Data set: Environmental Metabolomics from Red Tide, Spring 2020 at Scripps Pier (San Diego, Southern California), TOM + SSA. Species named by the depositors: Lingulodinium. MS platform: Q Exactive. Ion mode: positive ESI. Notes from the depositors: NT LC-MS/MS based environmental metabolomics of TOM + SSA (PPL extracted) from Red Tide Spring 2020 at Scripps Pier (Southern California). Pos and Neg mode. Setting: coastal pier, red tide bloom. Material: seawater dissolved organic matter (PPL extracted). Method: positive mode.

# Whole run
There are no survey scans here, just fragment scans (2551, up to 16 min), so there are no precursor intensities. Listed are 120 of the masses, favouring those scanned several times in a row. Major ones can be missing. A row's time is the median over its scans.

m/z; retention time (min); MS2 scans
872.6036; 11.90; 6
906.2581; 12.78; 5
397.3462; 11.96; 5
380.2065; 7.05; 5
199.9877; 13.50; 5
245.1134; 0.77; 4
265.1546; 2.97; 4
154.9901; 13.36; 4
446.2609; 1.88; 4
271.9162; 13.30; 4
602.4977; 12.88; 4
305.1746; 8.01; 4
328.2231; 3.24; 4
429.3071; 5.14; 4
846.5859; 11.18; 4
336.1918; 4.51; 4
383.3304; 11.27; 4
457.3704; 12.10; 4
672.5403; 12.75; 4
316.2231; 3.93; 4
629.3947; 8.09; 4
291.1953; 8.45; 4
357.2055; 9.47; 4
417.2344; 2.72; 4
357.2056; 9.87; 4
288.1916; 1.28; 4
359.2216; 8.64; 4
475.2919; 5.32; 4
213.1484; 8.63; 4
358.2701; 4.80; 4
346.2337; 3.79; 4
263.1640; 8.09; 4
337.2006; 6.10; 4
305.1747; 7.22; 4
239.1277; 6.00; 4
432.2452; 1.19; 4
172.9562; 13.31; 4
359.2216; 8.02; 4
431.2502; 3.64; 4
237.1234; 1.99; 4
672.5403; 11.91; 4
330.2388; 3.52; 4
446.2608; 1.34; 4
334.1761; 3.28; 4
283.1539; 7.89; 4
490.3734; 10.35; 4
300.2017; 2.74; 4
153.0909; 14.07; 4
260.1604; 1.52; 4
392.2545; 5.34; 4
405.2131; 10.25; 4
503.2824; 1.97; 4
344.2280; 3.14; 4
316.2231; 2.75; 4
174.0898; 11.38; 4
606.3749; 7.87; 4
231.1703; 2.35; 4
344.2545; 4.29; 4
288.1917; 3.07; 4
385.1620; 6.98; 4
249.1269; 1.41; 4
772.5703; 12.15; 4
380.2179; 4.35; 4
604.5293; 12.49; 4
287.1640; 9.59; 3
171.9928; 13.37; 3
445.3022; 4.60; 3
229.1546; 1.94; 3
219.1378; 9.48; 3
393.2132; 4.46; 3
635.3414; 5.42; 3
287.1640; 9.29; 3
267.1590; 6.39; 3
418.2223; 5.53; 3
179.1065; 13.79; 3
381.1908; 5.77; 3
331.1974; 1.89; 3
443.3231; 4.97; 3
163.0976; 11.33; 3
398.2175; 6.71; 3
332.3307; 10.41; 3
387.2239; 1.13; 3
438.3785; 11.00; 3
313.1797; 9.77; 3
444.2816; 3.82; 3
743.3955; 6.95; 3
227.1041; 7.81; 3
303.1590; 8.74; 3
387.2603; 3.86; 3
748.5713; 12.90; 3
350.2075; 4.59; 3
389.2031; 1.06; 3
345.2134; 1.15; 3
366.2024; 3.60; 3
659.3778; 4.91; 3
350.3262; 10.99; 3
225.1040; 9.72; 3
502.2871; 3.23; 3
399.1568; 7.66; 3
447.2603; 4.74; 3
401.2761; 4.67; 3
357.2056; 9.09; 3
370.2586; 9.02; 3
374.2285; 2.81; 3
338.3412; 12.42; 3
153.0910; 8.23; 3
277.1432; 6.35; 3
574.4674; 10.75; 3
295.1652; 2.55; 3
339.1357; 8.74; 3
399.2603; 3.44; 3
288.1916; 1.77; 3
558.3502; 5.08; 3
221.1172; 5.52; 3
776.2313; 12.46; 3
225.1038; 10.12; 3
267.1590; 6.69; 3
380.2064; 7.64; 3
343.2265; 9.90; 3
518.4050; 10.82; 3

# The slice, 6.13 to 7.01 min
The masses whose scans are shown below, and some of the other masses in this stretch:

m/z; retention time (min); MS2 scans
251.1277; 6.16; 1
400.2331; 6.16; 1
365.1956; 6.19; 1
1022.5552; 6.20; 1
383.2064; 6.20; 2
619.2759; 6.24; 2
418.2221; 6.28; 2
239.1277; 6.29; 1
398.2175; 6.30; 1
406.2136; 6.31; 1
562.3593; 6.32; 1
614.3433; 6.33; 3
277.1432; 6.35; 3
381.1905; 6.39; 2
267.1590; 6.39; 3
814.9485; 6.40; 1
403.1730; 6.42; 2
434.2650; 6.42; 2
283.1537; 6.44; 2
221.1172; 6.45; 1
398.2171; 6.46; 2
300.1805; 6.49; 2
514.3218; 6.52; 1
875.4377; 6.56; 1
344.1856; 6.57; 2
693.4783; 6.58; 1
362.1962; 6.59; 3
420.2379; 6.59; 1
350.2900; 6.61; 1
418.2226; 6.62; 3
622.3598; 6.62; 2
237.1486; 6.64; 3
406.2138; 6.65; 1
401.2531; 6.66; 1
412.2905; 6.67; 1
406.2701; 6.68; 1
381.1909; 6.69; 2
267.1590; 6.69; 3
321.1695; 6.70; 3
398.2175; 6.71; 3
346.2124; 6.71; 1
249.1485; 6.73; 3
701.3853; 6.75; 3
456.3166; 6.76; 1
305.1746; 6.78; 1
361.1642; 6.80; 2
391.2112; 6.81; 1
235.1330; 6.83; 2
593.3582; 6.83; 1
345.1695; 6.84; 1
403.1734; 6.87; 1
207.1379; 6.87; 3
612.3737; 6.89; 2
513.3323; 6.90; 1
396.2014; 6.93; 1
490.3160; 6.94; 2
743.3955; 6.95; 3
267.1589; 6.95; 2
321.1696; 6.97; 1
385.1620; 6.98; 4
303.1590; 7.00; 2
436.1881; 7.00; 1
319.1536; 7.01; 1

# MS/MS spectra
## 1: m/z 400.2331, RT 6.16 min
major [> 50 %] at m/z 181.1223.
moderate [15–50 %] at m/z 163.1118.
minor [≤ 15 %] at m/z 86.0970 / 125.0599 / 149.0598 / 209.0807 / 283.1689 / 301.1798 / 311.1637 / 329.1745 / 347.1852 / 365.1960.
Likely formula C20H30O7 ([M+NH4]+, ion C20H34NO7+). This scan alone may not settle the call. Confidence 0.79.
Annotated peaks: 125.0599: C7H9O2+ | 163.1118: C11H15O+ | 181.1223: C11H17O2+ | 329.1745: C20H25O4+ | 347.1852: C20H27O5+

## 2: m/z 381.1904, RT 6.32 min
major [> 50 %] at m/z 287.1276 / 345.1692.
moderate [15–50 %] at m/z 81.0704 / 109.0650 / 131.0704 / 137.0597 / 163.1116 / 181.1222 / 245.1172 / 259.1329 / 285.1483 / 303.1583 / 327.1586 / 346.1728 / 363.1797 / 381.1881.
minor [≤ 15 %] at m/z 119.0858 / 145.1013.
Mass differences fit H2O to 363.1797, 2 H2O to 345.1692, 3 H2O to 327.1586. By mass alone: 163.1116 C11H15O+, 145.1013 C11H13+, 131.0704 C6H11O3+, 119.0858 C9H11+, 109.0650 C7H9O+, 81.0704 C6H9+.

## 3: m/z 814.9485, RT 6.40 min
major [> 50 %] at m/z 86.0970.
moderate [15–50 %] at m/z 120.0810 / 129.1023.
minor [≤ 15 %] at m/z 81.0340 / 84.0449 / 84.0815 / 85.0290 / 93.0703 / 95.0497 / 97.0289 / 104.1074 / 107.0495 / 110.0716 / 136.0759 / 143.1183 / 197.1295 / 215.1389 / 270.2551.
By mass alone: 143.1183 C7H15N2O+, 136.0759 C8H10NO+, 129.1023 C6H13N2O+, 110.0716 C5H8N3+, 107.0495 C7H7O+, 104.1074 C5H14NO+, 97.0289 C5H5O2+, 95.0497 C6H7O+, 93.0703 C7H9+, 86.0970 C5H12N+, 85.0290 C4H5O2+, 84.0815 C5H10N+, 84.0449 C4H6NO+, 81.0340 C5H5O+.

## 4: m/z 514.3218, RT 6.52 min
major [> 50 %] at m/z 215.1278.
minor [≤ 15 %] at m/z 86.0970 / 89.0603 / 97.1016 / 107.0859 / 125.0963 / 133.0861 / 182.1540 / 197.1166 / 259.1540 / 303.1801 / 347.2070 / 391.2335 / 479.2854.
Likely formula C23H44O11 ([M+NH4]+, ion C23H48NO11+). Confidence 0.87.
Structure candidates for C23H44O11 [M+NH4]+, most likely first: O=C(O)CCCCCCCC(=O)OCCOCCOCCOCCOCCOCCOCCO (in silico) 15% | O=C(CCCCCCCC(=O)OCCOCCOCCOCCO)OCCOCCOCCO (in silico) 7% | other 78%
Annotated peaks: 89.0603: C4H9O2+ | 97.1016: C7H13+ | 125.0963: C8H13O+ | 133.0861: C6H13O3+ | 182.1540: C11H20NO+ | 215.1278: C11H19O4+ | 259.1540: C13H23O5+ | 479.2854: C23H43O10+

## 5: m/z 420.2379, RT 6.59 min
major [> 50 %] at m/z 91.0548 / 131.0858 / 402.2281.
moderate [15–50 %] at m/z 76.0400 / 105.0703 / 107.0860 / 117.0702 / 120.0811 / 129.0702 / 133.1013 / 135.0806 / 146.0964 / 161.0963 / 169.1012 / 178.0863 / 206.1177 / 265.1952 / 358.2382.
Likely formula C23H33NO6 ([M+H]+, ion C23H34NO6+). Confidence 0.85.
Annotated peaks: 76.0400: C2H6NO2+ | 91.0548: C7H7+ | 105.0703: C8H9+ | 107.0860: C8H11+ | 117.0702: C9H9+ | 129.0702: C10H9+ | 131.0858: C10H11+ | 133.1013: C10H13+ | 135.0806: C9H11O+ | 146.0964: C10H12N+ | 161.0963: C11H13O+ | 169.1012: C13H13+ | 178.0863: C10H12NO2+ | 206.1177: C12H16NO2+ | 265.1952: C20H25+ | 358.2382: C22H32NO3+ | 402.2281: C23H32NO5+

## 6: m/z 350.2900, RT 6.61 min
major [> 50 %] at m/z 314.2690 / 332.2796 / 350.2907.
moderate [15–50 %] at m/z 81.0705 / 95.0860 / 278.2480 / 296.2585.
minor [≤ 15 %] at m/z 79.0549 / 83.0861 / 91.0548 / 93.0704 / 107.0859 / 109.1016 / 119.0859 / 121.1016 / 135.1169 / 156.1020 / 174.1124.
Likely formula C18H39NO5 ([M+H]+, ion C18H40NO5+). Confidence 0.96.
Annotated peaks: 79.0549: C6H7+ | 81.0705: C6H9+ | 83.0861: C6H11+ | 91.0548: C7H7+ | 93.0704: C7H9+ | 95.0860: C7H11+ | 107.0859: C8H11+ | 109.1016: C8H13+ | 119.0859: C9H11+ | 121.1016: C9H13+ | 135.1169: C10H15+ | 156.1020: C8H14NO2+ | 174.1124: C8H16NO3+ | 278.2480: C18H32NO+ | 296.2585: C18H34NO2+ | 314.2690: C18H36NO3+ | 332.2796: C18H38NO4+ | 350.2907: precursor

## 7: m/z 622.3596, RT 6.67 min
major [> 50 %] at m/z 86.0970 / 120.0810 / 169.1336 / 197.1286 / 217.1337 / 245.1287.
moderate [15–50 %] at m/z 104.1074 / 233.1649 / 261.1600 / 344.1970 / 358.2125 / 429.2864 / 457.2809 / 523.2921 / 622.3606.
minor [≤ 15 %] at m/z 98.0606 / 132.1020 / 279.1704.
Likely formula C34H47N5O6 ([M+H]+, ion C34H48N5O6+). Confidence 0.99. Likely class: Polypeptides.
Annotated peaks: 86.0970: C5H12N+ | 98.0606: C5H8NO+ | 104.1074: C5H14NO+ | 132.1020: C6H14NO2+ | 169.1336: C9H17N2O+ | 197.1286: C10H17N2O2+ | 217.1337: C13H17N2O+ | 233.1649: C14H21N2O+ | 245.1287: C14H17N2O2+ | 261.1600: C15H21N2O2+ | 279.1704: C15H23N2O3+ | 344.1970: C19H26N3O3+ | 358.2125: C20H28N3O3+ | 429.2864: C24H37N4O3+ | 457.2809: C25H37N4O4+ | 523.2921: C29H39N4O5+ | 622.3606: precursor

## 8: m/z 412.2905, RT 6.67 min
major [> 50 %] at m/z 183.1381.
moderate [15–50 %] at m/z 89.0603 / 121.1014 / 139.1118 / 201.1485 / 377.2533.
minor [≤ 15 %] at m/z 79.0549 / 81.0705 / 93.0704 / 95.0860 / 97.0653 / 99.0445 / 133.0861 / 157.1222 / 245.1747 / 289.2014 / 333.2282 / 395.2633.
Likely formula C19H38O8 ([M+NH4]+, ion C19H42NO8+). Confidence 0.98.
Annotated peaks: 79.0549: C6H7+ | 81.0705: C6H9+ | 89.0603: C4H9O2+ | 93.0704: C7H9+ | 95.0860: C7H11+ | 97.0653: C6H9O+ | 99.0445: C5H7O2+ | 121.1014: C9H13+ | 133.0861: C6H13O3+ | 139.1118: C9H15O+ | 157.1222: C9H17O2+ | 183.1381: C11H19O2+ | 201.1485: C11H21O3+ | 377.2533: C19H37O7+ | 395.2633: C19H39O8+

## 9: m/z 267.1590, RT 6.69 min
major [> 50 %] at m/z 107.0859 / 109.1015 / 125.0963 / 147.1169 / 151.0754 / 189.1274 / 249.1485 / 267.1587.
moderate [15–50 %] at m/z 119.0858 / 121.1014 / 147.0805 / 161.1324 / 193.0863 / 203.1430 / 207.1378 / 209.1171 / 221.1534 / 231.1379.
Composition C15H23O4+; not identified further. Confidence 1.00.
Annotated peaks: 107.0859: C8H11+ | 109.1015: C8H13+ | 119.0858: C9H11+ | 121.1014: C9H13+ | 125.0963: C8H13O+ | 147.0805: C10H11O+ | 147.1169: C11H15+ | 151.0754: C9H11O2+ | 161.1324: C12H17+ | 189.1274: C13H17O+ | 193.0863: C11H13O3+ | 203.1430: C14H19O+ | 207.1378: C13H19O2+ | 209.1171: C12H17O3+ | 221.1534: C14H21O2+ | 231.1379: C15H19O2+ | 249.1485: C15H21O3+ | 267.1587: precursor

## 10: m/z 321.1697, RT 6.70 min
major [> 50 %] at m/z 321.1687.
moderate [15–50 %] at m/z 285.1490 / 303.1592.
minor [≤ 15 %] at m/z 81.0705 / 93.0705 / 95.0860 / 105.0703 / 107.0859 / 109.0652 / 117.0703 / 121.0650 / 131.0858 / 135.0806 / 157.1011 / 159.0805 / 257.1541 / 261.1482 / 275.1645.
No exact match. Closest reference: artemisinin, CC1CCC2C(C)C(=O)OC3OC4(C)CCC1C32OO4 ([M+H-H2O]+ 265.1434), shifted by +56.0262 (+C3H4O). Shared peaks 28, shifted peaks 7. Ion formula C18H25O5+. The scaffold is a hypothesis.
Annotated peaks: 81.0705: C6H9+ | 93.0705: C7H9+ | 95.0860: C7H11+ | 105.0703: C8H9+ | 107.0859: C8H11+ | 109.0652: C7H9O+ | 117.0703: C9H9+ | 121.0650: C8H9O+ | 131.0858: C10H11+ | 135.0806: C9H11O+ | 159.0805: C11H11O+ | 257.1541: C17H21O2+ | 261.1482: C16H21O3+ | 275.1645: C17H23O3+ | 285.1490: C18H21O3+ | 303.1592: C18H23O4+ | 321.1687: precursor

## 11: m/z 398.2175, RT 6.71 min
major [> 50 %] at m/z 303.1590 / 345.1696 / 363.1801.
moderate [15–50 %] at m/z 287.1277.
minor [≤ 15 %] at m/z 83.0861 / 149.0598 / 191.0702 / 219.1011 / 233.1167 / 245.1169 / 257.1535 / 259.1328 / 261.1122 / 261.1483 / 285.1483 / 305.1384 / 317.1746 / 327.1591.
Likely formula C20H28O7 ([M+NH4]+, ion C20H32NO7+). Confidence 0.98.
Annotated peaks: 83.0861: C6H11+ | 149.0598: C9H9O2+ | 191.0702: C11H11O3+ | 219.1011: C13H15O3+ | 233.1167: C14H17O3+ | 261.1483: C16H21O3+ | 285.1483: C18H21O3+ | 287.1277: C17H19O4+ | 303.1590: C18H23O4+ | 327.1591: C20H23O4+ | 345.1696: C20H25O5+ | 363.1801: C20H27O6+

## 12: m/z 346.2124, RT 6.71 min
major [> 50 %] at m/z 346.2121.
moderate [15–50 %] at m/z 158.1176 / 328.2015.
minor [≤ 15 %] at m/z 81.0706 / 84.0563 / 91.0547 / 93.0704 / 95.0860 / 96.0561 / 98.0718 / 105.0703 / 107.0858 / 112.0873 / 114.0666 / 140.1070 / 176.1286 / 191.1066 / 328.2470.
Ion formula probably C19H28N3O3+. Confidence 0.65.
Annotated peaks: 81.0706: C6H9+ | 84.0563: C3H6N3+ | 91.0547: C7H7+ | 93.0704: C7H9+ | 95.0860: C7H11+ | 96.0561: C4H6N3+ | 98.0718: C4H8N3+ | 105.0703: C8H9+ | 107.0858: C8H11+ | 112.0873: C5H10N3+ | 114.0666: C4H8N3O+ | 140.1070: C8H14NO+ | 158.1176: C8H16NO2+ | 176.1286: C8H18NO3+ | 191.1066: C12H15O2+ | 328.2015: C19H26N3O2+ | 346.2121: precursor

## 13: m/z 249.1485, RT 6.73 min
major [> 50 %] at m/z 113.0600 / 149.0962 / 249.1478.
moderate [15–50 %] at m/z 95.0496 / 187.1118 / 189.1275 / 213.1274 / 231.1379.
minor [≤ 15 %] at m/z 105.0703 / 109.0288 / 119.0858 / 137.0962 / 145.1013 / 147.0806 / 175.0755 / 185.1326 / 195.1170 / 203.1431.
Composition C15H21O3+; not identified further. Confidence 1.00.
Annotated peaks: 95.0496: C6H7O+ | 105.0703: C8H9+ | 109.0288: C6H5O2+ | 113.0600: C6H9O2+ | 119.0858: C9H11+ | 137.0962: C9H13O+ | 145.1013: C11H13+ | 147.0806: C10H11O+ | 149.0962: C10H13O+ | 175.0755: C11H11O2+ | 185.1326: C14H17+ | 187.1118: C13H15O+ | 189.1275: C13H17O+ | 195.1170: C15H15+ | 203.1431: C14H19O+ | 213.1274: C15H17O+ | 231.1379: C15H19O2+ | 249.1478: precursor

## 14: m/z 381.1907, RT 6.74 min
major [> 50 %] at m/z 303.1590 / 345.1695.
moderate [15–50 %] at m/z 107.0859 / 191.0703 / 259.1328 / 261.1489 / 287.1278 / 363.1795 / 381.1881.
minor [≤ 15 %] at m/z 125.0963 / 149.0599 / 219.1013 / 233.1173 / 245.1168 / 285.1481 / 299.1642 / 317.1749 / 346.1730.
Elutes with scan 11, and the two masses fit one molecule, C20H28O7, as [M+NH4]+ there and [M+H]+ here. The ion is then C20H29O7+.
Annotated peaks: 107.0859: C8H11+ | 125.0963: C8H13O+ | 149.0599: C9H9O2+ | 191.0703: C11H11O3+ | 219.1013: C13H15O3+ | 233.1173: C14H17O3+ | 245.1168: C15H17O3+ | 259.1328: C16H19O3+ | 261.1489: C16H21O3+ | 285.1481: C18H21O3+ | 287.1278: C17H19O4+ | 299.1642: C19H23O3+ | 303.1590: C18H23O4+ | 317.1749: C19H25O4+ | 345.1695: C20H25O5+ | 363.1795: C20H27O6+ | 381.1881: precursor

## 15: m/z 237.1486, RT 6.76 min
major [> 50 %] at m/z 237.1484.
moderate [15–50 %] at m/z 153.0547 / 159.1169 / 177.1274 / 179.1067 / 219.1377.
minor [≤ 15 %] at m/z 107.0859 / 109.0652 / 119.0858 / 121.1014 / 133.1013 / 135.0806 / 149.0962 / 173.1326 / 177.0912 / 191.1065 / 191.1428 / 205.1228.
Likely formula C14H20O3 ([M+H]+, ion C14H21O3+). Confidence 0.86.
Annotated peaks: 107.0859: C8H11+ | 109.0652: C7H9O+ | 119.0858: C9H11+ | 121.1014: C9H13+ | 133.1013: C10H13+ | 135.0806: C9H11O+ | 149.0962: C10H13O+ | 153.0547: C8H9O3+ | 159.1169: C12H15+ | 173.1326: C13H17+ | 177.0912: C11H13O2+ | 177.1274: C12H17O+ | 179.1067: C11H15O2+ | 191.1065: C12H15O2+ | 191.1428: C13H19O+ | 205.1228: C13H17O2+ | 219.1377: C14H19O2+ | 237.1484: precursor

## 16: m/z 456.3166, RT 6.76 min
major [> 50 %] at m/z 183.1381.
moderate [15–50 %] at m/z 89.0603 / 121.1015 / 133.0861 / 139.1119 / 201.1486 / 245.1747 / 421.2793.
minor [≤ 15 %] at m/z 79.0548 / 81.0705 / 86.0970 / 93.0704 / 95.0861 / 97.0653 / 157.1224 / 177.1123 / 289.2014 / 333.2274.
Likely formula C21H42O9 ([M+NH4]+, ion C21H46NO9+). Confidence 0.96.
Annotated peaks: 79.0548: C6H7+ | 81.0705: C6H9+ | 89.0603: C4H9O2+ | 93.0704: C7H9+ | 95.0861: C7H11+ | 97.0653: C6H9O+ | 121.1015: C9H13+ | 133.0861: C6H13O3+ | 139.1119: C9H15O+ | 157.1224: C9H17O2+ | 177.1123: C8H17O4+ | 183.1381: C11H19O2+ | 201.1486: C11H21O3+ | 245.1747: C13H25O4+ | 421.2793: C21H41O8+

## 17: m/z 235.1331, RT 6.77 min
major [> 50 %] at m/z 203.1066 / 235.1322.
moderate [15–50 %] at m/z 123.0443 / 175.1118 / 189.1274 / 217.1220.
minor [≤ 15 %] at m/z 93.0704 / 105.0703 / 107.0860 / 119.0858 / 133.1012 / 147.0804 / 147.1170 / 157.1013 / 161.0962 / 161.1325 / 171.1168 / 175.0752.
Composition C14H19O3+; not identified further. Confidence 1.00.
Annotated peaks: 93.0704: C7H9+ | 105.0703: C8H9+ | 107.0860: C8H11+ | 119.0858: C9H11+ | 123.0443: C7H7O2+ | 133.1012: C10H13+ | 147.0804: C10H11O+ | 147.1170: C11H15+ | 157.1013: C12H13+ | 161.0962: C11H13O+ | 161.1325: C12H17+ | 171.1168: C13H15+ | 175.0752: C11H11O2+ | 175.1118: C12H15O+ | 189.1274: C13H17O+ | 203.1066: C13H15O2+ | 217.1220: C14H17O2+ | 235.1322: precursor

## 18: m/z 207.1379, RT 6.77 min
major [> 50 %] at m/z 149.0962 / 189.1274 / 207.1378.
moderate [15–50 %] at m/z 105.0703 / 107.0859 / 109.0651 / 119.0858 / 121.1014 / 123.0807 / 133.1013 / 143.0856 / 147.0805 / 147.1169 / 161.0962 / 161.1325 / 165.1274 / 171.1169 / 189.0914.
Composition C13H19O2+; not identified further. Confidence 1.00.
Annotated peaks: 105.0703: C8H9+ | 107.0859: C8H11+ | 109.0651: C7H9O+ | 119.0858: C9H11+ | 121.1014: C9H13+ | 123.0807: C8H11O+ | 133.1013: C10H13+ | 143.0856: C11H11+ | 147.0805: C10H11O+ | 147.1169: C11H15+ | 149.0962: C10H13O+ | 161.0962: C11H13O+ | 161.1325: C12H17+ | 165.1274: C11H17O+ | 171.1169: C13H15+ | 189.1274: C13H17O+ | 207.1378: precursor

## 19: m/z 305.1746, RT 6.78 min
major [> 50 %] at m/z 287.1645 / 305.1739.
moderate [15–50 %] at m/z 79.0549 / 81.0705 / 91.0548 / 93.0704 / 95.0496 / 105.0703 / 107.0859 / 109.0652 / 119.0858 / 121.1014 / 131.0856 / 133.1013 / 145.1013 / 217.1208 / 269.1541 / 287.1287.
Composition C18H25O4+; not identified further. Confidence 1.00.
Annotated peaks: 79.0549: C6H7+ | 81.0705: C6H9+ | 91.0548: C7H7+ | 93.0704: C7H9+ | 95.0496: C6H7O+ | 105.0703: C8H9+ | 107.0859: C8H11+ | 109.0652: C7H9O+ | 119.0858: C9H11+ | 121.1014: C9H13+ | 131.0856: C10H11+ | 133.1013: C10H13+ | 145.1013: C11H13+ | 269.1541: C18H21O2+ | 287.1645: C18H23O3+ | 305.1739: precursor

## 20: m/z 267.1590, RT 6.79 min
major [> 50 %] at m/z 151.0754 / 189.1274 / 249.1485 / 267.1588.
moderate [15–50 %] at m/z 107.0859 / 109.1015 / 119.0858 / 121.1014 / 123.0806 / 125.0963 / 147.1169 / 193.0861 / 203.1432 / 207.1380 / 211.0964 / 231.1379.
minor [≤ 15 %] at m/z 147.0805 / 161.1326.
Composition C15H23O4+; not identified further. Confidence 1.00.
Annotated peaks: 107.0859: C8H11+ | 109.1015: C8H13+ | 119.0858: C9H11+ | 121.1014: C9H13+ | 123.0806: C8H11O+ | 125.0963: C8H13O+ | 147.0805: C10H11O+ | 147.1169: C11H15+ | 151.0754: C9H11O2+ | 161.1326: C12H17+ | 189.1274: C13H17O+ | 193.0861: C11H13O3+ | 203.1432: C14H19O+ | 207.1380: C13H19O2+ | 211.0964: C11H15O4+ | 231.1379: C15H19O2+ | 249.1485: C15H21O3+ | 267.1588: precursor

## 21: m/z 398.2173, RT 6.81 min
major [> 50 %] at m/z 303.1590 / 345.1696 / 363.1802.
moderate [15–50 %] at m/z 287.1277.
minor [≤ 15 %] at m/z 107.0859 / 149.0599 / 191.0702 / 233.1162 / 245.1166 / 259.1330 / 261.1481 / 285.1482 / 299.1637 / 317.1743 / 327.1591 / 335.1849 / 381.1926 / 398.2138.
Likely formula C20H28O7 ([M+NH4]+, ion C20H32NO7+). Confidence 0.99.
Annotated peaks: 107.0859: C8H11+ | 149.0599: C9H9O2+ | 191.0702: C11H11O3+ | 261.1481: C16H21O3+ | 285.1482: C18H21O3+ | 287.1277: C17H19O4+ | 299.1637: C19H23O3+ | 303.1590: C18H23O4+ | 317.1743: C19H25O4+ | 327.1591: C20H23O4+ | 335.1849: C19H27O5+ | 345.1696: C20H25O5+ | 363.1802: C20H27O6+ | 381.1926: C20H29O7+ | 398.2138: precursor

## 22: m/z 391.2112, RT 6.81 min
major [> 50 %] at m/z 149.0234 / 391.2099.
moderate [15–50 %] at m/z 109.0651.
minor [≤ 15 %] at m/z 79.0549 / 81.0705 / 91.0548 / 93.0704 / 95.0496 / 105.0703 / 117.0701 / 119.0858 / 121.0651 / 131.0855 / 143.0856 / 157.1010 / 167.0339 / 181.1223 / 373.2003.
Composition C22H31O6+; not identified further. This ion alone may not settle the call. Confidence 0.98.
Annotated peaks: 79.0549: C6H7+ | 81.0705: C6H9+ | 91.0548: C7H7+ | 93.0704: C7H9+ | 95.0496: C6H7O+ | 105.0703: C8H9+ | 109.0651: C7H9O+ | 117.0701: C9H9+ | 119.0858: C9H11+ | 121.0651: C8H9O+ | 131.0855: C10H11+ | 143.0856: C11H11+ | 149.0234: C8H5O3+ | 157.1010: C12H13+ | 167.0339: C8H7O4+ | 181.1223: C11H17O2+ | 373.2003: C22H29O5+ | 391.2099: precursor

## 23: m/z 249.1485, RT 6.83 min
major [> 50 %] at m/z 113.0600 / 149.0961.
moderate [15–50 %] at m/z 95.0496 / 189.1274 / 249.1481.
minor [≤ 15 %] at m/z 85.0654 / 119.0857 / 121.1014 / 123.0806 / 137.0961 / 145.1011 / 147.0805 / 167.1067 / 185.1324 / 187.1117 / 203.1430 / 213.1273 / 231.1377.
Composition C15H21O3+; not identified further. Confidence 1.00.
Annotated peaks: 95.0496: C6H7O+ | 113.0600: C6H9O2+ | 137.0961: C9H13O+ | 149.0961: C10H13O+ | 167.1067: C10H15O2+ | 187.1117: C13H15O+ | 189.1274: C13H17O+ | 203.1430: C14H19O+ | 213.1273: C15H17O+ | 231.1377: C15H19O2+ | 249.1481: precursor

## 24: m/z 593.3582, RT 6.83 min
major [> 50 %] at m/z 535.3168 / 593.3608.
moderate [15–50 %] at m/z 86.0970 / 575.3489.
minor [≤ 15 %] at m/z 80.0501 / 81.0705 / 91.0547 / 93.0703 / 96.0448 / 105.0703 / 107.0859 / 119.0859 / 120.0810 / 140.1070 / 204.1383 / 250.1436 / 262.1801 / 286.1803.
Ion formula probably C35H49N2O6+. This scan alone may not settle the call. Confidence 0.88.
Annotated peaks: 80.0501: C5H6N+ | 81.0705: C6H9+ | 86.0970: C5H12N+ | 91.0547: C7H7+ | 93.0703: C7H9+ | 96.0448: C5H6NO+ | 105.0703: C8H9+ | 107.0859: C8H11+ | 119.0859: C9H11+ | 140.1070: C8H14NO+ | 204.1383: C13H18NO+ | 250.1436: C14H20NO3+ | 262.1801: C16H24NO2+ | 286.1803: C18H24NO2+ | 535.3168: C32H43N2O5+ | 575.3489: C35H47N2O5+ | 593.3608: precursor

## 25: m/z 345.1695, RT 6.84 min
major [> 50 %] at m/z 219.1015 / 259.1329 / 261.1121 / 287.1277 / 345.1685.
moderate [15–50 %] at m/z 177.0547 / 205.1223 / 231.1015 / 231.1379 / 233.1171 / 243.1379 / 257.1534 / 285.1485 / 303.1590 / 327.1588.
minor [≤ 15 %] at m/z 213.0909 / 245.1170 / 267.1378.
Composition C20H25O5+; not identified further. Confidence 1.00.
Annotated peaks: 177.0547: C10H9O3+ | 205.1223: C13H17O2+ | 213.0909: C14H13O2+ | 219.1015: C13H15O3+ | 231.1015: C14H15O3+ | 231.1379: C15H19O2+ | 233.1171: C14H17O3+ | 243.1379: C16H19O2+ | 245.1170: C15H17O3+ | 257.1534: C17H21O2+ | 259.1329: C16H19O3+ | 261.1121: C15H17O4+ | 267.1378: C18H19O2+ | 285.1485: C18H21O3+ | 287.1277: C17H19O4+ | 303.1590: C18H23O4+ | 327.1588: C20H23O4+ | 345.1685: precursor

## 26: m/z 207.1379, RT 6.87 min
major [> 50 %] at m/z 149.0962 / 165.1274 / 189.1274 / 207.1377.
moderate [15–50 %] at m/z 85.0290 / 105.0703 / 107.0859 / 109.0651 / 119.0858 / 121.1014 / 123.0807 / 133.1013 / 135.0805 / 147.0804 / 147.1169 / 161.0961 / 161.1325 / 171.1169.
Composition C13H19O2+; not identified further. Confidence 1.00.
Annotated peaks: 85.0290: C4H5O2+ | 105.0703: C8H9+ | 107.0859: C8H11+ | 109.0651: C7H9O+ | 119.0858: C9H11+ | 121.1014: C9H13+ | 123.0807: C8H11O+ | 133.1013: C10H13+ | 135.0805: C9H11O+ | 147.0804: C10H11O+ | 147.1169: C11H15+ | 149.0962: C10H13O+ | 161.0961: C11H13O+ | 161.1325: C12H17+ | 165.1274: C11H17O+ | 171.1169: C13H15+ | 189.1274: C13H17O+ | 207.1377: precursor

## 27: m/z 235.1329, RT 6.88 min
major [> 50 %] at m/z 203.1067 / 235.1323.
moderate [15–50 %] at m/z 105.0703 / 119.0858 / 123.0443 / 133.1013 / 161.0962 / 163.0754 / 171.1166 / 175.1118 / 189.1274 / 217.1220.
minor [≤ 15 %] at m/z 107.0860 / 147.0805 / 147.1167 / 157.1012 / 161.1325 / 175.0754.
Composition C14H19O3+; not identified further. Confidence 1.00.
Annotated peaks: 105.0703: C8H9+ | 107.0860: C8H11+ | 119.0858: C9H11+ | 123.0443: C7H7O2+ | 133.1013: C10H13+ | 147.0805: C10H11O+ | 147.1167: C11H15+ | 157.1012: C12H13+ | 161.0962: C11H13O+ | 161.1325: C12H17+ | 163.0754: C10H11O2+ | 171.1166: C13H15+ | 175.0754: C11H11O2+ | 175.1118: C12H15O+ | 189.1274: C13H17O+ | 203.1067: C13H15O2+ | 217.1220: C14H17O2+ | 235.1323: precursor

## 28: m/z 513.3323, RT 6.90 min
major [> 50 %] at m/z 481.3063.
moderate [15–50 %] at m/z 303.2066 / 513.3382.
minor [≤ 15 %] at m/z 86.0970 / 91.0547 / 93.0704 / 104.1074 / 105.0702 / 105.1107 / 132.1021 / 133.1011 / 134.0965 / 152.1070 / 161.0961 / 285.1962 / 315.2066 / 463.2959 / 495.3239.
Likely formula C30H44N2O5 ([M+H]+, ion C30H45N2O5+). Confidence 0.86.
Annotated peaks: 86.0970: C5H12N+ | 104.1074: C5H14NO+ | 152.1070: C9H14NO+ | 161.0961: C11H13O+ | 285.1962: C18H25N2O+ | 303.2066: C18H27N2O2+ | 315.2066: C19H27N2O2+ | 463.2959: C29H39N2O3+ | 481.3063: C29H41N2O4+ | 513.3382: precursor

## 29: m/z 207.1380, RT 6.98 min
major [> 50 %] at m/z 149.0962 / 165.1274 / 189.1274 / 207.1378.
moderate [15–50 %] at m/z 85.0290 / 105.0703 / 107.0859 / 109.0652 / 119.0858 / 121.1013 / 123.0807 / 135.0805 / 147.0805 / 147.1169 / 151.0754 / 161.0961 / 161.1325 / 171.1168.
Composition C13H19O2+; not identified further. Confidence 1.00.
Annotated peaks: 85.0290: C4H5O2+ | 105.0703: C8H9+ | 107.0859: C8H11+ | 109.0652: C7H9O+ | 119.0858: C9H11+ | 121.1013: C9H13+ | 123.0807: C8H11O+ | 135.0805: C9H11O+ | 147.0805: C10H11O+ | 147.1169: C11H15+ | 149.0962: C10H13O+ | 151.0754: C9H11O2+ | 161.0961: C11H13O+ | 161.1325: C12H17+ | 165.1274: C11H17O+ | 171.1168: C13H15+ | 189.1274: C13H17O+ | 207.1378: precursor

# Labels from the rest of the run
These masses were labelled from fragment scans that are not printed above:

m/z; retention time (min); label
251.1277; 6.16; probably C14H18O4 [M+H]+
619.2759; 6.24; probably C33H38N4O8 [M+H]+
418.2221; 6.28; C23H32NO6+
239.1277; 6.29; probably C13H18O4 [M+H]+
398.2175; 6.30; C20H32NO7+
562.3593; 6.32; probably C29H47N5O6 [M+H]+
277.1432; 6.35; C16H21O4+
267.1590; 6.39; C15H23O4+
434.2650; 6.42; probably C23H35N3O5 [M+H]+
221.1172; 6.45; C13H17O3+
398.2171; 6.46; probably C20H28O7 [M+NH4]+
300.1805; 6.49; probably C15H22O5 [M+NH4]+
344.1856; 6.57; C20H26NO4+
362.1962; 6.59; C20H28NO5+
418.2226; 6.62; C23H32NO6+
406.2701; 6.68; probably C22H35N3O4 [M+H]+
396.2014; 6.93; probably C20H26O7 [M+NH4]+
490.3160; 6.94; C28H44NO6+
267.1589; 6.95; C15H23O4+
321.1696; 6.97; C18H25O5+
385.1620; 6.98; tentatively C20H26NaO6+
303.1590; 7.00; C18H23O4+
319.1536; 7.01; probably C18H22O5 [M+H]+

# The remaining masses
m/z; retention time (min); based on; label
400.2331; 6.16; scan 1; probably C20H30O7 [M+NH4]+
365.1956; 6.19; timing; probably [M+H-H2O]+ of the molecule that gives 400.2331 (C20H30O7)
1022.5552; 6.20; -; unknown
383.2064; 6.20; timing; probably [M+H]+ of the molecule that gives 400.2331 (C20H30O7)
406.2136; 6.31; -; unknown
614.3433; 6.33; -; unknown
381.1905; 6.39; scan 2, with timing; probably [M+H]+ of the molecule that gives 398.2171 (C20H28O7)
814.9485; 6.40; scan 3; unknown
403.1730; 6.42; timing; probably [M+Na]+ of the molecule that gives 398.2171 (C20H28O7)
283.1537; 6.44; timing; probably [M+H]+ of the molecule that gives 300.1805 (C15H22O5)
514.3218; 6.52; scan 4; probably C23H44O11 [M+NH4]+
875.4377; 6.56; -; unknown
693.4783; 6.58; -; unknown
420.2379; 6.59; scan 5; probably C23H33NO6 [M+H]+
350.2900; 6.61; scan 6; probably C18H39NO5 [M+H]+
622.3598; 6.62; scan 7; probably C34H47N5O6 [M+H]+
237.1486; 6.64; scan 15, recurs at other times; probably C14H20O3 [M+H]+ (perhaps background, or a peak's tail)
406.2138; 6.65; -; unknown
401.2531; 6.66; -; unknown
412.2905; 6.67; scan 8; probably C19H38O8 [M+NH4]+
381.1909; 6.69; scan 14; probably C20H28O7 [M+H]+
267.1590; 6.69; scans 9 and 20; C15H23O4+
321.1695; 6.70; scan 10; C18H25O5+
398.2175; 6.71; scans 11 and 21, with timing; probably [M+NH4]+ of the molecule that gives 381.1909 (C20H28O7)
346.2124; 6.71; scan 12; tentatively C19H28N3O3+
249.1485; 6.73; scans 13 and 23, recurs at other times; C15H21O3+ (perhaps background, or a peak's tail)
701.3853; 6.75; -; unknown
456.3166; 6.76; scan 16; probably C21H42O9 [M+NH4]+
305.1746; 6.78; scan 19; C18H25O4+
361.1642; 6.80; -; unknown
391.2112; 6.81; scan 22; probably C22H31O6+
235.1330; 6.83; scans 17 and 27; C14H19O3+
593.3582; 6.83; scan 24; tentatively C35H49N2O6+
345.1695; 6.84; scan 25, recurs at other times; C20H25O5+ (perhaps background, or a peak's tail)
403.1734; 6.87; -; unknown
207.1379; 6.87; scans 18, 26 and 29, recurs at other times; C13H19O2+ (perhaps background, or a peak's tail)
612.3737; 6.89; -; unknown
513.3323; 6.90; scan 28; probably C30H44N2O5 [M+H]+
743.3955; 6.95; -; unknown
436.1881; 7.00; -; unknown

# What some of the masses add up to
- At 6.16 min, 3 masses probably come from one molecule, C20H30O7: 400.2331 [M+NH4]+, 383.2064 [M+H]+ and 365.1956 [M+H-H2O]+.
- At 6.46 min, 3 masses probably come from one molecule, C20H28O7: 398.2171 [M+NH4]+, 381.1905 [M+H]+ and 403.1730 [M+Na]+.
- At 6.49 min, 2 masses probably come from one molecule, C15H22O5: 300.1805 [M+NH4]+ and 283.1537 [M+H]+.
- At 6.69 min, 2 masses probably come from one molecule, C20H28O7: 381.1909 [M+H]+ and 398.2175 [M+NH4]+.